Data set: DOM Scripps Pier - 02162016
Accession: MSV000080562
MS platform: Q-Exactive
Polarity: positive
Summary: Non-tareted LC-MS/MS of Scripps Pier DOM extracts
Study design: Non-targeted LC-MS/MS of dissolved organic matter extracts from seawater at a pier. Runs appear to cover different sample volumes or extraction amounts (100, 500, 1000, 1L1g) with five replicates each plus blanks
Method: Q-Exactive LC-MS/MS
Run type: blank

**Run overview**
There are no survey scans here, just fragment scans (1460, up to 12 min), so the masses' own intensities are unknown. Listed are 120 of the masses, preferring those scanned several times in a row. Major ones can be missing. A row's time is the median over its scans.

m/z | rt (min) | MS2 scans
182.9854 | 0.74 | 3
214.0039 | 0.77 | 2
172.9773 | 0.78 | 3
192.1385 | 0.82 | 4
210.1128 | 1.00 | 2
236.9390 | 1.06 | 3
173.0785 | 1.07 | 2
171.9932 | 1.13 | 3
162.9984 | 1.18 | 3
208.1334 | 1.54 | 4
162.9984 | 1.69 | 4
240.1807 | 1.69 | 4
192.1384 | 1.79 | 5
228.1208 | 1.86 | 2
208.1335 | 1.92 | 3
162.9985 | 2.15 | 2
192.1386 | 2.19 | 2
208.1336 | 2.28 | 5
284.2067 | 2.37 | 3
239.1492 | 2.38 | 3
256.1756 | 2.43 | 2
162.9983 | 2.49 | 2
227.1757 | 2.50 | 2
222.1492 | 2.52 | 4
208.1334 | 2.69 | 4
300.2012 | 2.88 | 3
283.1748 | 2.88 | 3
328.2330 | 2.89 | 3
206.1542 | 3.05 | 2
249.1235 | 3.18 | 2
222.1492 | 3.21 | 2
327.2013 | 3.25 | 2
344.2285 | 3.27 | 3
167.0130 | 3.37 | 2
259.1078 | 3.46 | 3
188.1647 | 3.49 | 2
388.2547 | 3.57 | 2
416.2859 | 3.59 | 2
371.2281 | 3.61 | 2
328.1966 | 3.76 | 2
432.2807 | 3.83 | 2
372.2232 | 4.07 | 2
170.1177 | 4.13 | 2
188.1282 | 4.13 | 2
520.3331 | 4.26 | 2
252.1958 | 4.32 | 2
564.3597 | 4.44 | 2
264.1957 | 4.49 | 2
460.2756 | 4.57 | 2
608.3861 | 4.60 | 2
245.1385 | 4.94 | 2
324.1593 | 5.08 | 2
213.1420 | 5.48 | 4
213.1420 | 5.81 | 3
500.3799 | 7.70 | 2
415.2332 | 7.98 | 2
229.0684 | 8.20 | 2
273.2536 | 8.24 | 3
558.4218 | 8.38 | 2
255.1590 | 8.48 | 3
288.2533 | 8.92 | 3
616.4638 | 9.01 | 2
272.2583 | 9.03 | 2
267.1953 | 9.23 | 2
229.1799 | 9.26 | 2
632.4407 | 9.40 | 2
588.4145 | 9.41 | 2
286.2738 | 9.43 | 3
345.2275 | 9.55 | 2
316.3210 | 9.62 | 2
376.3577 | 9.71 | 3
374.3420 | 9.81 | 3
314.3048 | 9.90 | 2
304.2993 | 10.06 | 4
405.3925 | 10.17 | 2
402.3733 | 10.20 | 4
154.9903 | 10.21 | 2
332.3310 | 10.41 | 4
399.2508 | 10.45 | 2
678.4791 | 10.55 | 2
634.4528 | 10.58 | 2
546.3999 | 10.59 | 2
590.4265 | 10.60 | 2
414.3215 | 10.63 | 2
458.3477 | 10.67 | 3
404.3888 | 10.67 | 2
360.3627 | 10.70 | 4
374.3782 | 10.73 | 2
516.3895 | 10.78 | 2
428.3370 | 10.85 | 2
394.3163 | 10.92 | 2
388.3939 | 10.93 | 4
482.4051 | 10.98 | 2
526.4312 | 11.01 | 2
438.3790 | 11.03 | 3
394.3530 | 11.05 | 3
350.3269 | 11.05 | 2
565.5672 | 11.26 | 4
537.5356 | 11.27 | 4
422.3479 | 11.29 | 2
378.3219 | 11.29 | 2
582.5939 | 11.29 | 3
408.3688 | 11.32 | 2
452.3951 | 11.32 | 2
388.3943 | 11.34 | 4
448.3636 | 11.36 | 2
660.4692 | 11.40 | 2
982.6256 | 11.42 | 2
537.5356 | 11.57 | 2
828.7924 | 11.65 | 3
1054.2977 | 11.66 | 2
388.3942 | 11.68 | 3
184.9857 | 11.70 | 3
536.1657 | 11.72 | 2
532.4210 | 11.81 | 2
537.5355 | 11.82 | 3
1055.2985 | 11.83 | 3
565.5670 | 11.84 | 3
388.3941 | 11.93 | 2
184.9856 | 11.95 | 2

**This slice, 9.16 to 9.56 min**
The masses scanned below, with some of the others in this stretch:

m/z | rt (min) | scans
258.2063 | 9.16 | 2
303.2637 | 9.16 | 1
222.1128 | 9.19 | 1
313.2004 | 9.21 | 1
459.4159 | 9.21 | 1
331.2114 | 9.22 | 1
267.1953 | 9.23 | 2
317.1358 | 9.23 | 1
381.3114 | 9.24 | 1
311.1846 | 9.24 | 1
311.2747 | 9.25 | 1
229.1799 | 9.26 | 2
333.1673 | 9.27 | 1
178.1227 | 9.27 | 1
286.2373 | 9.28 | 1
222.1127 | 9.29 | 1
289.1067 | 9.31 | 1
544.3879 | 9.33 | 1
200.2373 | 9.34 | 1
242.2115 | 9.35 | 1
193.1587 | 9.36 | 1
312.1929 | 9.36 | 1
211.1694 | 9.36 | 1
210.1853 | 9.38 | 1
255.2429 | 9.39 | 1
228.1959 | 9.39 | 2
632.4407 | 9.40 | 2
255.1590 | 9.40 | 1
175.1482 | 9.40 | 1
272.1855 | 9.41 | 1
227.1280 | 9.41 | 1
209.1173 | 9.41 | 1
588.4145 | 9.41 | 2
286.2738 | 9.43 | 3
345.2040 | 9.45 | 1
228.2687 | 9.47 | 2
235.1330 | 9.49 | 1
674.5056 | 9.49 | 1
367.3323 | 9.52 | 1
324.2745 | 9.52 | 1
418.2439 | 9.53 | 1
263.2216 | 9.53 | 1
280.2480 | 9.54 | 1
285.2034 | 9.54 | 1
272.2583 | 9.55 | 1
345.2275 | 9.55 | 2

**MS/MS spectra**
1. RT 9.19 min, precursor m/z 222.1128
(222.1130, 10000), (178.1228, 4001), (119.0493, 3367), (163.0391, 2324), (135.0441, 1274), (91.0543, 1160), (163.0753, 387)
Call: Ion formula C12H16NO3+; adduct and structure open. Estimated probability 1.00.
Assigned peaks:
- 222.1130 = C12H16NO3+ precursor
- 178.1228 = C11H16NO+ loss of CO2
- 163.0753 = C10H11O2+ loss of C2H5NO
- 163.0391 = C9H7O3+ loss of C3H9N
- 135.0441 = C8H7O2+ loss of C4H9NO
- 119.0493 = C8H7O+
- 91.0543 = C7H7+

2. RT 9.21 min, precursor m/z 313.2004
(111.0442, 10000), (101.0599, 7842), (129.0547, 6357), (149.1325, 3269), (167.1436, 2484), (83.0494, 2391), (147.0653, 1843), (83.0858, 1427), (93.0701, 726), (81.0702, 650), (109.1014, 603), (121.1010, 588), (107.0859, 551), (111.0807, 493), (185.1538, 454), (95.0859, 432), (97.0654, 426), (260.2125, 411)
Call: Ion formula C17H29O5+; adduct and structure open. Estimated probability 0.99.
Assigned peaks:
- 185.1538 = C11H21O2+
- 167.1436 = C11H19O+
- 149.1325 = C11H17+
- 147.0653 = C6H11O4+
- 129.0547 = C6H9O3+
- 121.1010 = C9H13+
- 111.0807 = C7H11O+
- 111.0442 = C6H7O2+
- 109.1014 = C8H13+
- 107.0859 = C8H11+
- 101.0599 = C5H9O2+
- 97.0654 = C6H9O+
- 95.0859 = C7H11+
- 93.0701 = C7H9+
- 83.0858 = C6H11+
- 83.0494 = C5H7O+
- 81.0702 = C6H9+

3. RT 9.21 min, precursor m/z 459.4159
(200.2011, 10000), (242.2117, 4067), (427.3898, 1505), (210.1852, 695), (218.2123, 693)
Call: Precursor loses CH4O to 427.3898. Ranked ion formulas (unconfirmed): C26H55N2O4+, score 0.43.

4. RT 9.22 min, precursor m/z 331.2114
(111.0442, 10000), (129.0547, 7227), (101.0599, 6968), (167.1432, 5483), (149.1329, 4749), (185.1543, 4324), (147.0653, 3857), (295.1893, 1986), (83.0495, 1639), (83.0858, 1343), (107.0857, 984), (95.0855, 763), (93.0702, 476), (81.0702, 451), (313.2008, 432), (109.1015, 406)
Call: Likely formula C17H30O6 ([M+H]+, ion C17H31O6+). Estimated probability 0.97.
Assigned peaks:
- 313.2008 = C17H29O5+ loss of H2O
- 185.1543 = C11H21O2+
- 167.1432 = C11H19O+
- 149.1329 = C11H17+
- 147.0653 = C6H11O4+
- 129.0547 = C6H9O3+
- 111.0442 = C6H7O2+
- 109.1015 = C8H13+
- 107.0857 = C8H11+
- 101.0599 = C5H9O2+
- 95.0855 = C7H11+
- 93.0702 = C7H9+
- 83.0858 = C6H11+
- 83.0495 = C5H7O+
- 81.0702 = C6H9+
Possible structures for C17H30O6 [M+H]+ (probability):
- O=C(O)CCCCCCCCCCOC(=O)CCCCC(=O)O (in silico): 0.08
- CCCCCCCCC(CC(=O)O)OC(=O)CCCCC(=O)O (in silico): 0.03
- something else: 0.89

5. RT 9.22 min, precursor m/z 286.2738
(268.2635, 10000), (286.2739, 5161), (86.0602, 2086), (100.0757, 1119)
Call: Likely formula C17H35NO2 ([M+H]+, ion C17H36NO2+). Estimated probability 0.90.
Assigned peaks:
- 286.2739 = C17H36NO2+ precursor
- 268.2635 = C17H34NO+ loss of H2O
- 100.0757 = C5H10NO+
- 86.0602 = C4H8NO+

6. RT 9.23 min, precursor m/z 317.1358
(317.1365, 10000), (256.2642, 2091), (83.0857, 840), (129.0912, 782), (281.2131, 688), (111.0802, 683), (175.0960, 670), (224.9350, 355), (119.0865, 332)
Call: Low-mass fragments fit 129.0912 C7H13O2+, 83.0857 C6H11+.

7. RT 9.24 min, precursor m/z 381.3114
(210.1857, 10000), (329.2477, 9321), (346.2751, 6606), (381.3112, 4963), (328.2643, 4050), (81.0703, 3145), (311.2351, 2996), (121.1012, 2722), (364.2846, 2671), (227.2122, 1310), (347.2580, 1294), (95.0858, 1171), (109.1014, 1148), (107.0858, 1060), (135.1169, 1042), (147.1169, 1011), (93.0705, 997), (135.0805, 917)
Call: Formula only (level 4): C22H40N2O3, [M+H]+.
Assigned peaks:
- 381.3112 = C22H41N2O3+ precursor
- 364.2846 = C22H38NO3+ loss of NH3
- 346.2751 = C22H36NO2+ loss of H2O + NH3
- 328.2643 = C22H34NO+ loss of 2 H2O + NH3
- 227.2122 = C13H27N2O+
- 210.1857 = C13H24NO+
- 147.1169 = C11H15+
- 135.1169 = C10H15+
- 135.0805 = C9H11O+
- 121.1012 = C9H13+
- 109.1014 = C8H13+
- 107.0858 = C8H11+
- 95.0858 = C7H11+
- 93.0705 = C7H9+
- 81.0703 = C6H9+

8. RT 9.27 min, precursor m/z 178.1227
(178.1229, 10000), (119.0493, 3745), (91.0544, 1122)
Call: Ion formula C11H16NO+; adduct and structure open. Estimated probability 1.00.
Assigned peaks:
- 178.1229 = C11H16NO+ precursor
- 119.0493 = C8H7O+ loss of C3H9N
- 91.0544 = C7H7+ loss of C4H9NO
Possible structures for C11H16NO [M]+ (probability):
- trimethyl(phenacyl)azanium, C[N+](C)(C)CC(=O)c1ccccc1: 0.15
- (2-formylphenyl)methyl-trimethylazanium, C[N+](C)(C)Cc1ccccc1C=O: 0.05
- something else: 0.80

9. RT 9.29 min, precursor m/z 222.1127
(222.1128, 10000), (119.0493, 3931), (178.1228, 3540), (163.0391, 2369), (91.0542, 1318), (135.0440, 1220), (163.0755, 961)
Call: Ion formula C12H16NO3+; adduct and structure open. Estimated probability 1.00.
Assigned peaks:
- 222.1128 = C12H16NO3+ precursor
- 178.1228 = C11H16NO+ loss of CO2
- 163.0755 = C10H11O2+ loss of C2H5NO
- 163.0391 = C9H7O3+ loss of C3H9N
- 135.0440 = C8H7O2+ loss of C4H9NO
- 119.0493 = C8H7O+
- 91.0542 = C7H7+

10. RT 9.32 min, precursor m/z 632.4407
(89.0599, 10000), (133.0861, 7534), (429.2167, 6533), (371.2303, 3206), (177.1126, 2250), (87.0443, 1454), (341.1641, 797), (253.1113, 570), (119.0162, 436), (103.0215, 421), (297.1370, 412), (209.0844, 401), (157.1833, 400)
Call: Low-mass fragments fit 133.0861 C6H13O3+, 89.0599 C4H9O2+, 87.0443 C4H7O2+. Often a marker: 133.0861 (polyethylene glycol unit), 89.0599 (polyethylene glycol unit); isomers are possible.

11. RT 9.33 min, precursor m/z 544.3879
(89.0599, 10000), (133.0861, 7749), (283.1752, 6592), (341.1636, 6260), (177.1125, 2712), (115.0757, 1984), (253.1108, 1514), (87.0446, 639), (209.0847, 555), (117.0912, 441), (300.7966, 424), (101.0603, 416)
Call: Low-mass fragments fit 133.0861 C6H13O3+, 115.0757 C6H11O2+, 89.0599 C4H9O2+, 87.0446 C4H7O2+. Often a marker: 133.0861 (polyethylene glycol unit), 89.0599 (polyethylene glycol unit); isomers are possible.

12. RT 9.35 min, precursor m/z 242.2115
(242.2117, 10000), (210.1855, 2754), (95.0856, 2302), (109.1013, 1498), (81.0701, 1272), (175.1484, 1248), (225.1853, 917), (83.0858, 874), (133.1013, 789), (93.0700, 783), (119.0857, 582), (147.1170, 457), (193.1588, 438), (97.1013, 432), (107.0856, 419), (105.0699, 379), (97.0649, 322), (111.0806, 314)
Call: Ion formula C14H28NO2+; adduct and structure open. Estimated probability 1.00.
Assigned peaks:
- 242.2117 = C14H28NO2+ precursor
- 225.1853 = C14H25O2+ loss of NH3
- 210.1855 = C13H24NO+ loss of CH4O
- 193.1588 = C13H21O+
- 175.1484 = C13H19+
- 147.1170 = C11H15+
- 133.1013 = C10H13+
- 119.0857 = C9H11+
- 111.0806 = C7H11O+
- 109.1013 = C8H13+
- 107.0856 = C8H11+
- 105.0699 = C8H9+
- 97.1013 = C7H13+
- 97.0649 = C6H9O+
- 95.0856 = C7H11+
- 93.0700 = C7H9+
- 83.0858 = C6H11+
- 81.0701 = C6H9+

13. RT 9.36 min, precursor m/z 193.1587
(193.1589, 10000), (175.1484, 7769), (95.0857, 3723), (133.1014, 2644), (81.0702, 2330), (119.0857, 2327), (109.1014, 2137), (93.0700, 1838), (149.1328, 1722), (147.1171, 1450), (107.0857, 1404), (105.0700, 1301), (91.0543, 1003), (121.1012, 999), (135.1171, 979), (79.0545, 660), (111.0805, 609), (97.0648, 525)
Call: Level 3: related to the [M+H-2H2O]+ ion of 12-Hydroxy lauric acid, O=C(O)CCCCCCCCCCCO, with +C (+12.0000 Da). Ion formula C13H21O+. The formula is firmer than the structure.
Assigned peaks:
- 193.1589 = C13H21O+ precursor
- 175.1484 = C13H19+ loss of H2O
- 149.1328 = C11H17+ loss of C2H4O
- 147.1171 = C11H15+ loss of C2H6O
- 135.1171 = C10H15+ loss of C3H6O
- 133.1014 = C10H13+ loss of C3H8O
- 121.1012 = C9H13+ loss of C4H8O
- 119.0857 = C9H11+ loss of C4H10O
- 111.0805 = C7H11O+ loss of C6H10
- 109.1014 = C8H13+ loss of C5H8O
- 107.0857 = C8H11+ loss of C5H10O
- 105.0700 = C8H9+ loss of C5H12O
- 97.0648 = C6H9O+ loss of C7H12
- 95.0857 = C7H11+ loss of C6H10O
- 93.0700 = C7H9+
- 91.0543 = C7H7+
- 81.0702 = C6H9+
- 79.0545 = C6H7+

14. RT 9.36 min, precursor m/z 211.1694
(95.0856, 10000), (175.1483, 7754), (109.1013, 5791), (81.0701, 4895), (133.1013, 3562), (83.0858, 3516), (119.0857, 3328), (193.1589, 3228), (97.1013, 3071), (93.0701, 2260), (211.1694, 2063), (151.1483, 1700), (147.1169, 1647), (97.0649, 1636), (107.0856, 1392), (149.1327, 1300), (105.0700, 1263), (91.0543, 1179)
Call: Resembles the [M+H-H2O]+ spectrum of 3-hydroxylauric acid (CCCCCCCCCC(O)CC(=O)O, m/z 199.1693); the precursor differs by +C. That gives C13H23O2+. Treat the relationship as a lead only.
Assigned peaks:
- 211.1694 = C13H23O2+ precursor
- 193.1589 = C13H21O+ loss of H2O
- 175.1483 = C13H19+ loss of 2 H2O
- 151.1483 = C11H19+ loss of C2H4O2
- 149.1327 = C11H17+ loss of C2H6O2
- 147.1169 = C11H15+
- 133.1013 = C10H13+
- 109.1013 = C8H13+
- 107.0856 = C8H11+
- 105.0700 = C8H9+
- 97.1013 = C7H13+
- 97.0649 = C6H9O+
- 95.0856 = C7H11+
- 93.0701 = C7H9+
- 91.0543 = C7H7+
- 83.0858 = C6H11+
- 81.0701 = C6H9+

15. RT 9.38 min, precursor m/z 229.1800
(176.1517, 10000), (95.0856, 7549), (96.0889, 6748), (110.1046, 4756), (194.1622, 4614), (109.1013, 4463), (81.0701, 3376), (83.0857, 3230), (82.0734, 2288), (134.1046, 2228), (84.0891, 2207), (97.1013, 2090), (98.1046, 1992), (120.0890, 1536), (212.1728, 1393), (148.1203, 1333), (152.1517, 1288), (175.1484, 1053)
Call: Likely formula C13H24O3 ([M+H]+, ion C13H25O3+). Some main peaks are unassigned, so the spectrum may be mixed.

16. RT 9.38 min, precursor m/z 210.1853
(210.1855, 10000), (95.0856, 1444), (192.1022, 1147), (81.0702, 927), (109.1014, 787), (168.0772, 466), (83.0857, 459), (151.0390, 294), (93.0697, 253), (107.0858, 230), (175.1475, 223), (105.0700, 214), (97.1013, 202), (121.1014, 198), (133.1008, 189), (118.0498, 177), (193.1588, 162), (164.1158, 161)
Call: Ion formula C13H24NO+; adduct and structure open. Estimated probability 1.00.
Assigned peaks:
- 210.1855 = C13H24NO+ precursor
- 193.1588 = C13H21O+ loss of NH3
- 175.1475 = C13H19+ loss of H2O + NH3
- 133.1008 = C10H13+
- 121.1014 = C9H13+ loss of C4H11NO
- 109.1014 = C8H13+
- 107.0858 = C8H11+
- 105.0700 = C8H9+
- 97.1013 = C7H13+
- 95.0856 = C7H11+
- 93.0697 = C7H9+
- 83.0857 = C6H11+
- 81.0702 = C6H9+

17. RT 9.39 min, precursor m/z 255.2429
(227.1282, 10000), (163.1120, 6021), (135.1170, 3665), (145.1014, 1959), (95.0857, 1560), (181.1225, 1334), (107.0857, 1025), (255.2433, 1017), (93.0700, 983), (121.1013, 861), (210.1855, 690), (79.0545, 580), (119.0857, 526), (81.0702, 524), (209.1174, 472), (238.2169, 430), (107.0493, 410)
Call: Low-mass fragments fit 95.0857 C7H11+, 81.0702 C6H9+.

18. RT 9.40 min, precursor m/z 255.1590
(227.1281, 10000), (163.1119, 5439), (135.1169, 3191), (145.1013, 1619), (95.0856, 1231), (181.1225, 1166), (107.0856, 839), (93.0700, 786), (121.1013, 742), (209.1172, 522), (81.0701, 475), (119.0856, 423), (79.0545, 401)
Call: Likely formula C14H22O4 ([M+H]+, ion C14H23O4+). Estimated probability 0.99.
Assigned peaks:
- 227.1281 = C12H19O4+ loss of C2H4
- 209.1172 = C12H17O3+ loss of C2H6O
- 181.1225 = C11H17O2+ loss of C3H6O2
- 163.1119 = C11H15O+ loss of C3H8O3
- 145.1013 = C11H13+
- 135.1169 = C10H15+
- 121.1013 = C9H13+
- 119.0856 = C9H11+
- 107.0856 = C8H11+
- 95.0856 = C7H11+
- 93.0700 = C7H9+
- 81.0701 = C6H9+
- 79.0545 = C6H7+

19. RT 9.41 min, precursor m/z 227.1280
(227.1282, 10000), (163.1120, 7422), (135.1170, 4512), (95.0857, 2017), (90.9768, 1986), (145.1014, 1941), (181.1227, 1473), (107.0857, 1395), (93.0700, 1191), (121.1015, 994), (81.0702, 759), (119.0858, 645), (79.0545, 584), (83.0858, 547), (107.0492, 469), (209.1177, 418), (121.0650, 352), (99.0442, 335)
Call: Ion formula C12H19O4+; adduct and structure open. Estimated probability 1.00.
Assigned peaks:
- 227.1282 = C12H19O4+ precursor
- 209.1177 = C12H17O3+ loss of H2O
- 181.1227 = C11H17O2+ loss of CH2O2
- 163.1120 = C11H15O+ loss of CH2O2 + H2O
- 145.1014 = C11H13+
- 135.1170 = C10H15+ loss of C2H4O4
- 121.1015 = C9H13+
- 121.0650 = C8H9O+
- 119.0858 = C9H11+
- 107.0857 = C8H11+
- 107.0492 = C7H7O+
- 99.0442 = C5H7O2+
- 95.0857 = C7H11+
- 93.0700 = C7H9+
- 83.0858 = C6H11+
- 81.0702 = C6H9+
- 79.0545 = C6H7+

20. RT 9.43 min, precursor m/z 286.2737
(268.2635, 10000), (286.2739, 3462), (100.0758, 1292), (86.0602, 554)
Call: Likely formula C17H35NO2 ([M+H]+, ion C17H36NO2+). Estimated probability 0.89.
Assigned peaks:
- 286.2739 = C17H36NO2+ precursor
- 268.2635 = C17H34NO+ loss of H2O
- 100.0758 = C5H10NO+
- 86.0602 = C4H8NO+

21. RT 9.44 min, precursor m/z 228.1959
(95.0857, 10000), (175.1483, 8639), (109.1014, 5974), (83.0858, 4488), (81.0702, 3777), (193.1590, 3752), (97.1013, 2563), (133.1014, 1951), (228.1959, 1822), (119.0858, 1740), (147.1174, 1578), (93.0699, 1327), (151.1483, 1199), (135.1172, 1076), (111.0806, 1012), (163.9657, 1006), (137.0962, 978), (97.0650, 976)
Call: Ion formula C13H26NO2+; adduct and structure open. Estimated probability 1.00. Likely class: Fatty Acyls.
Assigned peaks:
- 228.1959 = C13H26NO2+ precursor
- 193.1590 = C13H21O+ loss of H2O + NH3
- 175.1483 = C13H19+ loss of 2 H2O + NH3
- 151.1483 = C11H19+ loss of C2H7NO2
- 147.1174 = C11H15+
- 135.1172 = C10H15+
- 133.1014 = C10H13+
- 119.0858 = C9H11+
- 111.0806 = C7H11O+
- 109.1014 = C8H13+
- 97.1013 = C7H13+
- 97.0650 = C6H9O+
- 95.0857 = C7H11+
- 93.0699 = C7H9+
- 83.0858 = C6H11+
- 81.0702 = C6H9+

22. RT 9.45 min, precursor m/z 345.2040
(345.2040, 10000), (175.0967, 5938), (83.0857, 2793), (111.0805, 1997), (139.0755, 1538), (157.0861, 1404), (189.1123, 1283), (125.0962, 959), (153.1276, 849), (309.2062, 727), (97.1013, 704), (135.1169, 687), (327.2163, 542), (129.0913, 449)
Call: [M+K]+ of C16H34O5; best candidate, uncertain: CCCCCCCCOCCOCCOCCOCCO. Estimated probability 0.62. Likely class: Organooxygen compounds. This ion alone may not settle the call.
Assigned peaks:
- 345.2040 = C16H34KO5+ precursor
- 189.1123 = C9H17O4+
- 175.0967 = C8H15O4+
- 157.0861 = C8H13O3+
- 153.1276 = C10H17O+
- 139.0755 = C8H11O2+
- 135.1169 = C10H15+
- 129.0913 = C7H13O2+
- 125.0962 = C8H13O+
- 111.0805 = C7H11O+
- 97.1013 = C7H13+
- 83.0857 = C6H11+

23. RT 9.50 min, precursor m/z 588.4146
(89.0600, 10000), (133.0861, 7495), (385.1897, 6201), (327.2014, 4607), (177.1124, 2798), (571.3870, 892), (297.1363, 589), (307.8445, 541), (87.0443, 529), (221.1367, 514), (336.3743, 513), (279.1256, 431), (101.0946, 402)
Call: Best ion formula, uncertain: C28H62NO9S+. Estimated probability 0.64.
Assigned peaks:
- 571.3870 = C28H59O9S+ loss of NH3
- 327.2014 = C14H31O8+
- 221.1367 = C14H21S+
- 177.1124 = C8H17O4+
- 133.0861 = C6H13O3+
- 89.0600 = C4H9O2+
- 87.0443 = C4H7O2+

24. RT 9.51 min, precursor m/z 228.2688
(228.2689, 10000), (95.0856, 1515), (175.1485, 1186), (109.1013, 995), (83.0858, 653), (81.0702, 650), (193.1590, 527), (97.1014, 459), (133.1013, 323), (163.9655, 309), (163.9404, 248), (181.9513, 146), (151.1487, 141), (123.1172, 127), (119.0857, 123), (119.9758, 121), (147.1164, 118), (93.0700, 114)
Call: Best ion formula, uncertain: C15H34N+.

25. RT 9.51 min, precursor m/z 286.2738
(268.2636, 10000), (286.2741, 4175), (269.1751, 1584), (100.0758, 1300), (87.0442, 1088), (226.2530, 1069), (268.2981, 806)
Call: Likely formula C17H35NO2 ([M+H]+, ion C17H36NO2+). Estimated probability 0.85.
Assigned peaks:
- 286.2741 = C17H36NO2+ precursor
- 268.2636 = C17H34NO+ loss of H2O
- 226.2530 = C15H32N+ loss of C2H4O2
- 100.0758 = C5H10NO+
- 87.0442 = C4H7O2+

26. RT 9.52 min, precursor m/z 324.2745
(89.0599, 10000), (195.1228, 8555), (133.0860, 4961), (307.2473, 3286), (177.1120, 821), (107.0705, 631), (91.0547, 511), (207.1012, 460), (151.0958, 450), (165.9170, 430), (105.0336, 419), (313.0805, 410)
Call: Elutes with scan 22, and the two masses fit one molecule, C16H34O5, as [M+K]+ there and [M+NH4]+ here. [M+NH4]+ of C16H34O5, probably CCCCCCCCOCCOCCOCCOCCO. Estimated probability 0.72. Likely class: Organooxygen compounds.
Assigned peaks:
- 307.2473 = C16H35O5+ loss of NH3
- 195.1228 = C8H19O5+
- 177.1120 = C8H17O4+
- 151.0958 = C6H15O4+
- 133.0860 = C6H13O3+
- 107.0705 = C4H11O3+
- 91.0547 = C7H7+
- 89.0599 = C4H9O2+
Possible structures for C16H34O5 [M+NH4]+ (probability):
- CCCCCCCCOCCOCCOCCOCCO: 0.72
- something else: 0.28

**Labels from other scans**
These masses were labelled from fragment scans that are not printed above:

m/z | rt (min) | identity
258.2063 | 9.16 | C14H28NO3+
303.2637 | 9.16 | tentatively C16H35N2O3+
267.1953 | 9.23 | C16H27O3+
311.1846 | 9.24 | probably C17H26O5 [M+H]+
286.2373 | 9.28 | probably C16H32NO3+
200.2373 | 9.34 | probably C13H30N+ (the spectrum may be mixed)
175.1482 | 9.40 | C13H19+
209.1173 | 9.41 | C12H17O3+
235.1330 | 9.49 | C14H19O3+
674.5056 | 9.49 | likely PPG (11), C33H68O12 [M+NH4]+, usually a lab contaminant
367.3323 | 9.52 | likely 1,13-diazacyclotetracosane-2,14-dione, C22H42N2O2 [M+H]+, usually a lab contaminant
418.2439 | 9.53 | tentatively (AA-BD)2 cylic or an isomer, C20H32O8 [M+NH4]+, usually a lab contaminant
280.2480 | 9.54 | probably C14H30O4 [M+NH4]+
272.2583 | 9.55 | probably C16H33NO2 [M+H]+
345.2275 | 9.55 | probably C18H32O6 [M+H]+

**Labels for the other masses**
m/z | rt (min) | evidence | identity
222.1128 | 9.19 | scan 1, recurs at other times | C12H16NO3+ (perhaps background, or a peak's tail)
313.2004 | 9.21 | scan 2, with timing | probably [M+H-H2O]+ of the molecule that gives 331.2114 (C17H30O6)
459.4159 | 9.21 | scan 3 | unassigned
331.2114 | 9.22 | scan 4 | probably C17H30O6 [M+H]+
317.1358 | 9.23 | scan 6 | unassigned
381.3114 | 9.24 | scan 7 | probably C22H40N2O3 [M+H]+
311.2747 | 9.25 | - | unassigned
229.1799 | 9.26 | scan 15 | probably C13H24O3 [M+H]+ (the spectrum may be mixed)
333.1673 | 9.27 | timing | probably [M+Na]+ of the molecule that gives 311.1846 (C17H26O5)
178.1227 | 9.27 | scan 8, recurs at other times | C11H16NO+ (perhaps background, or a peak's tail)
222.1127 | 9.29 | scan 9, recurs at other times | C12H16NO3+ (perhaps background, or a peak's tail)
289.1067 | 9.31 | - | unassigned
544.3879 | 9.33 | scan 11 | unassigned
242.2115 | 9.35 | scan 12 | C14H28NO2+
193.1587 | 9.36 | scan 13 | C13H21O+
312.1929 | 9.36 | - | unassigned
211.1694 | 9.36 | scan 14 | C13H23O2+
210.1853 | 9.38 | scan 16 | C13H24NO+
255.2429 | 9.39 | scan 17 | unassigned
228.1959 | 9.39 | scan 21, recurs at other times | C13H26NO2+ (perhaps background, or a peak's tail)
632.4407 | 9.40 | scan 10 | unassigned
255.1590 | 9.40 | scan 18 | probably C14H22O4 [M+H]+
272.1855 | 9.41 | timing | probably [M+NH4]+ of the molecule that gives 255.1590 (C14H22O4)
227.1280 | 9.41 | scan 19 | C12H19O4+
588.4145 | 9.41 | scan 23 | tentatively C28H62NO9S+
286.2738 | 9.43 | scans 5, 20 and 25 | probably C17H35NO2 [M+H]+
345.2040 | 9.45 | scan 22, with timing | probably [M+K]+ of the molecule that gives 324.2745 (likely CCCCCCCCOCCOCCOCCOCCO), usually a lab contaminant
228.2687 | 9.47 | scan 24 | tentatively C15H34N+
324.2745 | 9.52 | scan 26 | likely CCCCCCCCOCCOCCOCCOCCO, C16H34O5 [M+NH4]+, usually a lab contaminant
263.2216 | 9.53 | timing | probably [M+H]+ of the molecule that gives 280.2480 (C14H30O4)
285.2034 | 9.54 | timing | probably [M+Na]+ of the molecule that gives 280.2480 (C14H30O4)

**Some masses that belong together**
- At 9.22 min, 2 masses probably come from one molecule, C17H30O6: 331.2114 [M+H]+ and 313.2004 [M+H-H2O]+.
- At 9.24 min, 2 masses probably come from one molecule, C17H26O5: 311.1846 [M+H]+ and 333.1673 [M+Na]+.
- At 9.40 min, 2 masses probably come from one molecule, C14H22O4: 255.1590 [M+H]+ and 272.1855 [M+NH4]+.
- At 9.52 min, 2 masses probably come from one molecule, likely CCCCCCCCOCCOCCOCCOCCO (C16H34O5), usually a lab contaminant: 324.2745 [M+NH4]+ and 345.2040 [M+K]+.
- At 9.54 min, 3 masses probably come from one molecule, C14H30O4: 280.2480 [M+NH4]+, 263.2216 [M+H]+ and 285.2034 [M+Na]+.